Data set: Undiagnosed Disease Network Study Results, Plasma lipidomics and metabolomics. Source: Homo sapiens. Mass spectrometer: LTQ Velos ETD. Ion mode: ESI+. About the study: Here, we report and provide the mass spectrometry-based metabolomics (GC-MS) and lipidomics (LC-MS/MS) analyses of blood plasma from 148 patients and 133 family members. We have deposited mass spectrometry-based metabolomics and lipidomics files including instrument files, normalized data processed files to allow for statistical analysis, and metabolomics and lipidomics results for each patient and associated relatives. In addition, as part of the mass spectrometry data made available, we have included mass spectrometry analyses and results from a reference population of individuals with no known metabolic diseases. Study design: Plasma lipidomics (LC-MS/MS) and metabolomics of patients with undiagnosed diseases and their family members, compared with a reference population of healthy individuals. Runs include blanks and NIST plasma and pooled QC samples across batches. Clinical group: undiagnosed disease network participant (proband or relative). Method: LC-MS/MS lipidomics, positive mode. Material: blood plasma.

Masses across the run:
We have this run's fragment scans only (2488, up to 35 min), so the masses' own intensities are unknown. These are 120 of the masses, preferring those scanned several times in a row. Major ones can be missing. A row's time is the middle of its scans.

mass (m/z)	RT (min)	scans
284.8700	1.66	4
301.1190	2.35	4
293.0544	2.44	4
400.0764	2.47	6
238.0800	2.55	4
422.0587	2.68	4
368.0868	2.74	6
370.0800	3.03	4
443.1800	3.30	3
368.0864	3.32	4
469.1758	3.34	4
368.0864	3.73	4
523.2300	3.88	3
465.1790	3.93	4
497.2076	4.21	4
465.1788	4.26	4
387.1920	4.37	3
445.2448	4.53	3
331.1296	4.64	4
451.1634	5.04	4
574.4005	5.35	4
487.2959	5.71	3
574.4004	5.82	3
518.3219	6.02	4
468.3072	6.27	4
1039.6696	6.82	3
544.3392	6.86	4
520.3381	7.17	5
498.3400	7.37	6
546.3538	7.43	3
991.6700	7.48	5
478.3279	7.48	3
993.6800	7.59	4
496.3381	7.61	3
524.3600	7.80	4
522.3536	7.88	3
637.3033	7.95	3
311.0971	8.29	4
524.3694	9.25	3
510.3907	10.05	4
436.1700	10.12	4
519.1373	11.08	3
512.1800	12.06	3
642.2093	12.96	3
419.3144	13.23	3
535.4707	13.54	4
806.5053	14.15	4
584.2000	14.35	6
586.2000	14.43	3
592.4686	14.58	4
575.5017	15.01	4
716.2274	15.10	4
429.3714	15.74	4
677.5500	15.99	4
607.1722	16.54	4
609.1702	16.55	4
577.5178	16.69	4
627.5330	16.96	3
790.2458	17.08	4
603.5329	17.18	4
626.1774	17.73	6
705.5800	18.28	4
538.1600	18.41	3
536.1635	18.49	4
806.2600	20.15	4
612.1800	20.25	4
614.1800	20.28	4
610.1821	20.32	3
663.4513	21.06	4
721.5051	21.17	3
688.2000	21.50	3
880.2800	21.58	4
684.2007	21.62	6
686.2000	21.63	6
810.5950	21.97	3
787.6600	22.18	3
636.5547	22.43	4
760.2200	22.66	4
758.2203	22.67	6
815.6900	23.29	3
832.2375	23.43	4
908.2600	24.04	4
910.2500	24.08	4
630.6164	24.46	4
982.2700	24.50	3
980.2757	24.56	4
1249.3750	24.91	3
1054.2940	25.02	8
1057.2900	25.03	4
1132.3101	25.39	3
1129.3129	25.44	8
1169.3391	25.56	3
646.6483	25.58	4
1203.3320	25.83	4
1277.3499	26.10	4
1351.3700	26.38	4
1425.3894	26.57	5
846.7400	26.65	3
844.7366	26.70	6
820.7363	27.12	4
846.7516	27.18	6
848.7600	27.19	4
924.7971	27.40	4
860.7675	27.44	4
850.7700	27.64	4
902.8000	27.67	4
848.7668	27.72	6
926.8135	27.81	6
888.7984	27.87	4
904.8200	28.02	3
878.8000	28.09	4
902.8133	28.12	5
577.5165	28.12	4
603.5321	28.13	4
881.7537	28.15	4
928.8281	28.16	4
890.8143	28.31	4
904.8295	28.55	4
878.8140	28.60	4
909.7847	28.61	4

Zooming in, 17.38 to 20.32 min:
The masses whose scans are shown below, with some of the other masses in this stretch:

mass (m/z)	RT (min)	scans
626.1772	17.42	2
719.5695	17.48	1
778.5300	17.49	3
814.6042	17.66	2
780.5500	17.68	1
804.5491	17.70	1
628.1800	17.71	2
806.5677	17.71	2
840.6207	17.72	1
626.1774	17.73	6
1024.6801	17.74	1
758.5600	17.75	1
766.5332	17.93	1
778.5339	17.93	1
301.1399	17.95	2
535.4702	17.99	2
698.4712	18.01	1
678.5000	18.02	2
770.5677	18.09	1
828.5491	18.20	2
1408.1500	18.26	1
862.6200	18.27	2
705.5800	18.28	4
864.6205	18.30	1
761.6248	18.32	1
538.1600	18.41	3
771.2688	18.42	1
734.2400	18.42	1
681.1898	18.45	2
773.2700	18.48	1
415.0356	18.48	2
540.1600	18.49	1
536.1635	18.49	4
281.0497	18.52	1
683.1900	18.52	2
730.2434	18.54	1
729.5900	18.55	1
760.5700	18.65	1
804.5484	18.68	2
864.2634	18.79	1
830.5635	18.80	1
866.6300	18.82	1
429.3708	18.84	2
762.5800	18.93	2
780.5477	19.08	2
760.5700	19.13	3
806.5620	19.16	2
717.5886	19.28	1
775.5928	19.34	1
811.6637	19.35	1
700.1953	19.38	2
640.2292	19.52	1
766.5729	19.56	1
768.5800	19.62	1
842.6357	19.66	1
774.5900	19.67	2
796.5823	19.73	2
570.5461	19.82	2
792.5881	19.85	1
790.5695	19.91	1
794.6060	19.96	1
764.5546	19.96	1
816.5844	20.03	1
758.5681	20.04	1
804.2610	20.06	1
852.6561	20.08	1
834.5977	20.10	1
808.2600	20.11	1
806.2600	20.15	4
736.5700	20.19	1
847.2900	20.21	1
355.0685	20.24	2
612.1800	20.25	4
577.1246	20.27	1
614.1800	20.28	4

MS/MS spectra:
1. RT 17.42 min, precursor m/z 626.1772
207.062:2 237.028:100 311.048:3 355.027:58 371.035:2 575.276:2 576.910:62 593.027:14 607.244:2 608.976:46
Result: Likely siloxane background ion. This scan alone may not settle the call. Confidence 0.93.

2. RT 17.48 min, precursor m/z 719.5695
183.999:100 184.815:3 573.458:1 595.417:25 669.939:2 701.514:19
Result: Tentatively the lipid SM 34:1;O3 (C39H79N2O7P, [M+H]+). This scan alone may not settle the call. Confidence 0.66.
Fragment ions:
- 183.999: C3H7NO6P+

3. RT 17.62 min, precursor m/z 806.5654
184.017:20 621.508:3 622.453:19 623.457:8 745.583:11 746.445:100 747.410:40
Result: Ion formula C46H81NO8P+; adduct and structure open. This scan alone may not settle the call. Some main peaks are unassigned, so the spectrum may be mixed.

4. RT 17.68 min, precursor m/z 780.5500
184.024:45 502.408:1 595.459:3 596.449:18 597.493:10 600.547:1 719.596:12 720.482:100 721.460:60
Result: Ion formula probably C44H79NO8P+. Some main peaks are unassigned, so the spectrum may be mixed.

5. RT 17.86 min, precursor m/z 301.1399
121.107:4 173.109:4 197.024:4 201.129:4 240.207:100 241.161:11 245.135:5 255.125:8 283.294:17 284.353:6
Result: Ion formula probably C16H22NaO4+. This scan alone may not settle the call.

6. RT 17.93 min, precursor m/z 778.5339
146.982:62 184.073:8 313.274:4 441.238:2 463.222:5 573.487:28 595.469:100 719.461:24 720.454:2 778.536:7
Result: Ion formula probably C42H78NNaO8P+. Confidence 0.51. Class: Glycerophospholipids.
Fragment ions:
- 778.536: C42H78NNaO8P+ precursor
- 719.461: C39H69NaO8P+
- 573.487: C37H65O4+
- 463.222: C23H37NaO6P+
- 146.982: C2H5NaO4P+

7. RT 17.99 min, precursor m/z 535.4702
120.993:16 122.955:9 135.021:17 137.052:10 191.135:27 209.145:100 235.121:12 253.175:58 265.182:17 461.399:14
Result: Ion formula C34H63O4+; adduct and structure open. This scan alone may not settle the call. Some main peaks are unassigned, so the spectrum may be mixed.

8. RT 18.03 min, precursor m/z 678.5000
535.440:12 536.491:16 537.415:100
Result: Likely inorganic or metal-containing ion. This scan alone may not settle the call. Confidence 0.78.

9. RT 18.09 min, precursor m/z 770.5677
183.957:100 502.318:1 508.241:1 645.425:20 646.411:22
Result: Ion formula probably C43H81NO8P+. This scan alone may not settle the call.

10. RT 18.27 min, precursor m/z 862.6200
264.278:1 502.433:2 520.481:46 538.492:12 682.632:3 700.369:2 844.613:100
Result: Tentatively the lipid Hex2Cer 34:1;O2 (C46H87NO13, [M+H]+). This scan alone may not settle the call. Confidence 0.67.
Fragment ions:
- 844.613: C46H86NO12+

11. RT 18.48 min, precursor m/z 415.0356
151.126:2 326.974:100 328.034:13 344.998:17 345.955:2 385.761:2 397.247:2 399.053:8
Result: Likely inorganic or metal-containing ion. This scan alone may not settle the call. Confidence 0.78.

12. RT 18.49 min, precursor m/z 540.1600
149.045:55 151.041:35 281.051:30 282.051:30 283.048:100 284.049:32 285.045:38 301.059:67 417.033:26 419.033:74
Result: Small ions: 149.045 C5H9O5+.

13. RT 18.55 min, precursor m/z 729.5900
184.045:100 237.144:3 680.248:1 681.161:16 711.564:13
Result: Ion formula probably C41H82N2O6P+. This scan alone may not settle the call.

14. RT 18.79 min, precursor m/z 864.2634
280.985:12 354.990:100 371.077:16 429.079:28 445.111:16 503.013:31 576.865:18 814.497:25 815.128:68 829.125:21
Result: Likely siloxane background ion. This scan alone may not settle the call. Confidence 0.93.

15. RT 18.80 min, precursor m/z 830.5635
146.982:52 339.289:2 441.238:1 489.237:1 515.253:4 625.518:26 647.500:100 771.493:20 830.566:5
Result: Ion C46H82NNaO8P+, likely [M+Na]+ of C46H82NO8P; structure open. Confidence 0.78. Class: Glycerophospholipids.
Fragment ions:
- 830.566: C46H82NNaO8P+ precursor
- 771.493: C43H73NaO8P+
- 625.518: C41H69O4+
- 146.982: C2H5NaO4P+

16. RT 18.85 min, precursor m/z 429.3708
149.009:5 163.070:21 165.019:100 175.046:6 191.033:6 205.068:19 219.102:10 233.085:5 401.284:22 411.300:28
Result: Ion formula C29H49O2+; adduct and structure open. This scan alone may not settle the call. Some main peaks are unassigned, so the spectrum may be mixed.

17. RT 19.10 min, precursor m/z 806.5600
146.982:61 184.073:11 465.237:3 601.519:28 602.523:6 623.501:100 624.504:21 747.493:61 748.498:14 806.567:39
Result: Ion formula probably C44H82NNaO8P+. Confidence 0.74. Class: Glycerophospholipids.
Fragment ions:
- 806.567: C44H82NNaO8P+ precursor
- 747.493: C41H73NaO8P+
- 601.519: C39H69O4+
- 146.982: C2H5NaO4P+

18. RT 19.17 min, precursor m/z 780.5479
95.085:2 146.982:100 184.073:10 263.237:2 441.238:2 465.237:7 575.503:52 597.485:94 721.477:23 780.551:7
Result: Ion C42H80NNaO8P+, likely [M+Na]+ of C42H80NO8P; structure open. Confidence 0.83. Class: Glycerophospholipids.
Fragment ions:
- 780.551: C42H80NNaO8P+ precursor
- 721.477: C39H71NaO8P+
- 575.503: C37H67O4+
- 465.237: C23H39NaO6P+
- 146.982: C2H5NaO4P+

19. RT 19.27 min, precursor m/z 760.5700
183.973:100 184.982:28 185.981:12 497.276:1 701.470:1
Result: Ion formula probably C45H78NO8+. This scan alone may not settle the call. Some main peaks are unassigned, so the spectrum may be mixed.

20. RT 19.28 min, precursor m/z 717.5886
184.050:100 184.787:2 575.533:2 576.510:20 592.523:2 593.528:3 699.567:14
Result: Ion formula probably C40H82N2O6P+. This scan alone may not settle the call.

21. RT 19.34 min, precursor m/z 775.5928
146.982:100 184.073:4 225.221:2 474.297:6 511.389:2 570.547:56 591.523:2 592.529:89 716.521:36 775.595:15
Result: Ion formula probably C42H84N2O8P+. This scan alone may not settle the call. Confidence 0.80.
Fragment ions:
- 775.595: C42H84N2O8P+ precursor
- 716.521: C39H75NO8P+
- 592.529: C37H70NO4+
- 474.297: C24H45NO6P+

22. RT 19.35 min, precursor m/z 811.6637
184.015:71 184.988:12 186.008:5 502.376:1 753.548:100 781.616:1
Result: Ion formula probably C47H92N2O6P+. This scan alone may not settle the call. Some main peaks are unassigned, so the spectrum may be mixed.

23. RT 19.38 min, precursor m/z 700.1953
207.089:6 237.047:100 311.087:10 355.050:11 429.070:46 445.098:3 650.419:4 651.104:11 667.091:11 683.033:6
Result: Likely siloxane background ion. This scan alone may not settle the call. Confidence 0.93.

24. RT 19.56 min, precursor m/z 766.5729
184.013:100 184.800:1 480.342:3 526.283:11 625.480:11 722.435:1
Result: Ion formula probably C44H81NO7P+. Confidence 0.76. Class: Glycerophospholipids. This scan alone may not settle the call.
Fragment ions:
- 625.480: C36H68NO5P+•

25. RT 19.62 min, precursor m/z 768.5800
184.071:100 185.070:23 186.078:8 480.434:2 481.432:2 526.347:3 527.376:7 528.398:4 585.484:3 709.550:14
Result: Ion formula probably C44H81NO7P+. The selected precursor is its M+2 isotope peak.

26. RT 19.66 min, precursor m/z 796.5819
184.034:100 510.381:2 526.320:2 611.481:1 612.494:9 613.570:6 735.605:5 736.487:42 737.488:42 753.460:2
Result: Ion formula C45H83NO8P+; adduct and structure open. This scan alone may not settle the call.

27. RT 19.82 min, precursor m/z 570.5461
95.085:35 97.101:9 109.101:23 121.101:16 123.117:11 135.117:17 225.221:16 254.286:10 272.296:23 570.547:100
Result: Small ions: 135.117 C10H15+, 123.117 C9H15+, 121.101 C9H13+, 109.101 C8H13+, 97.101 C7H13+, 95.085 C7H11+.

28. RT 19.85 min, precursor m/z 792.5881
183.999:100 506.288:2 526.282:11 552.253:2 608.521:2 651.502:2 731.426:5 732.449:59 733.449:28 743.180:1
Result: Ion formula probably C46H83NO7P+. This scan alone may not settle the call.

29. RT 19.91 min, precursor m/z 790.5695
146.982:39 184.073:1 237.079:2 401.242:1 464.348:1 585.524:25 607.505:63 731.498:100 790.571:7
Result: Ion C44H82NNaO7P+, likely [M+Na]+ of C44H82NO7P; structure open. Confidence 0.75. Class: Glycerophospholipids.
Fragment ions:
- 790.571: C44H82NNaO7P+ precursor
- 731.498: C41H73NaO7P+
- 585.524: C39H69O3+
- 146.982: C2H5NaO4P+

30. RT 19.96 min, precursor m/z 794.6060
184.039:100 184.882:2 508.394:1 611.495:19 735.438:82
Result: Ion formula probably C46H85NO7P+. This scan alone may not settle the call.

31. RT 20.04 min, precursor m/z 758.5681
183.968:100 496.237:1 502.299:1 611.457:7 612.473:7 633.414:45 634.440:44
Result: Ion formula probably C42H81NO8P+. This scan alone may not settle the call. Some main peaks are unassigned, so the spectrum may be mixed.

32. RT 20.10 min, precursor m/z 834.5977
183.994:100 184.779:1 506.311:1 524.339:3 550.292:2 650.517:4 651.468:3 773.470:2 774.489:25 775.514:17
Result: Ion formula probably C48H85NO8P+. This scan alone may not settle the call. Confidence 0.72.

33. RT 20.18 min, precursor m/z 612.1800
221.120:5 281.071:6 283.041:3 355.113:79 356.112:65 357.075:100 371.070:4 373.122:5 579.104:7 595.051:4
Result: Formula candidates: C29H30N3O12+ 0.20.

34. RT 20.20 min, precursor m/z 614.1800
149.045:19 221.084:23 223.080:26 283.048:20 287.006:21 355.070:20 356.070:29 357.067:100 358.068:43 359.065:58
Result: Small ions: 149.045 C5H9O5+.

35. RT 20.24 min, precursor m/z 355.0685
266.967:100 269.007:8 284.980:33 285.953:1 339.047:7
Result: Likely inorganic or metal-containing ion. Confidence 0.80.

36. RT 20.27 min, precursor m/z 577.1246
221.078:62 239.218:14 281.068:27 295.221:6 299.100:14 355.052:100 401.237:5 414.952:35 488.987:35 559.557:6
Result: Likely siloxane background ion. This scan alone may not settle the call. Confidence 0.93.

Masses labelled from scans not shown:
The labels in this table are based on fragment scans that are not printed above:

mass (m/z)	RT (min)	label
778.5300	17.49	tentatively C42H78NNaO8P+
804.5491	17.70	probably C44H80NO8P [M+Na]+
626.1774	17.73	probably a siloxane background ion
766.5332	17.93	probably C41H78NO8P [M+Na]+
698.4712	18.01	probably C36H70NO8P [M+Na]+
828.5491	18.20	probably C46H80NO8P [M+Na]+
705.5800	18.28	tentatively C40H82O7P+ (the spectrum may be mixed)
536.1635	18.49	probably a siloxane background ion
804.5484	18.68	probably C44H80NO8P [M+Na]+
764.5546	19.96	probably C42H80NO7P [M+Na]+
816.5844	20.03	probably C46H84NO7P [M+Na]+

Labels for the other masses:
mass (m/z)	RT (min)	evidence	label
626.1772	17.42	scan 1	probably a siloxane background ion
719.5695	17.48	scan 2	tentatively SM 34:1;O3, C39H79N2O7P [M+H]+
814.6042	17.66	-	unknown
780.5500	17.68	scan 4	tentatively C44H79NO8P+ (the spectrum may be mixed)
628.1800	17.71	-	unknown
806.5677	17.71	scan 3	probably C46H81NO8P+ (the spectrum may be mixed)
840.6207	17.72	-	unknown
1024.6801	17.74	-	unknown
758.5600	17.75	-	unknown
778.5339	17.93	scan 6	tentatively C42H78NNaO8P+
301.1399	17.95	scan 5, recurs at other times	tentatively C16H22NaO4+ (perhaps background, or a peak's tail)
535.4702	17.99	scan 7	probably C34H63O4+ (the spectrum may be mixed)
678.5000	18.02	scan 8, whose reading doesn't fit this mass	unknown
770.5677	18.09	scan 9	tentatively C43H81NO8P+
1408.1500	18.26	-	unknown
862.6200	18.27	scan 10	tentatively Hex2Cer 34:1;O2, C46H87NO13 [M+H]+
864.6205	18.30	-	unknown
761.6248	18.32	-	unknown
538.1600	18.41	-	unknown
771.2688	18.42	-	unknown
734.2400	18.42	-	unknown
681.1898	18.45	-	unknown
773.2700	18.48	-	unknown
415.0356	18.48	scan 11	probably an inorganic or metal-containing ion
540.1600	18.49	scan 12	unknown
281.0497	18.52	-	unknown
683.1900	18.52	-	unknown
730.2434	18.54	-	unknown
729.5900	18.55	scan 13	tentatively C41H82N2O6P+
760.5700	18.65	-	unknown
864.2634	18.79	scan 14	probably a siloxane background ion
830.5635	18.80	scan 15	probably C46H82NO8P [M+Na]+
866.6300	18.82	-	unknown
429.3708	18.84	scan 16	probably C29H49O2+ (the spectrum may be mixed)
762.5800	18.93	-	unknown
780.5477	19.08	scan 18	probably C42H80NO8P [M+Na]+
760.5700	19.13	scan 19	tentatively C45H78NO8+ (the spectrum may be mixed)
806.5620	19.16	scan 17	tentatively C44H82NNaO8P+
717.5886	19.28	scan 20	tentatively C40H82N2O6P+
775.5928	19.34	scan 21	tentatively C42H84N2O8P+
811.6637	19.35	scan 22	tentatively C47H92N2O6P+ (the spectrum may be mixed)
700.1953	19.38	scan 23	probably a siloxane background ion
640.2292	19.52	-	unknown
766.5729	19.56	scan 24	tentatively C44H81NO7P+
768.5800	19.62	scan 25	perhaps an isotope peak of C44H81NO7P+
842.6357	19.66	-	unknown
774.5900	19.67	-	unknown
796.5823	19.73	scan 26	probably C45H83NO8P+
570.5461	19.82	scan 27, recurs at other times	unknown (perhaps background, or a peak's tail)
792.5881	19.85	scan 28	tentatively C46H83NO7P+
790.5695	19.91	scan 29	probably C44H82NO7P [M+Na]+
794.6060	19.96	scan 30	tentatively C46H85NO7P+
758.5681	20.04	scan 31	tentatively C42H81NO8P+ (the spectrum may be mixed)
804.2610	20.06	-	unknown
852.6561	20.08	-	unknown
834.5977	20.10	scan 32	tentatively C48H85NO8P+
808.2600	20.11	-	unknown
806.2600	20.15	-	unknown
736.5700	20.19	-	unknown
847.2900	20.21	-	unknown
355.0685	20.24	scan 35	probably an inorganic or metal-containing ion
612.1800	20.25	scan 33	unknown
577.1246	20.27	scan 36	probably a siloxane background ion
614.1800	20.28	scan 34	unknown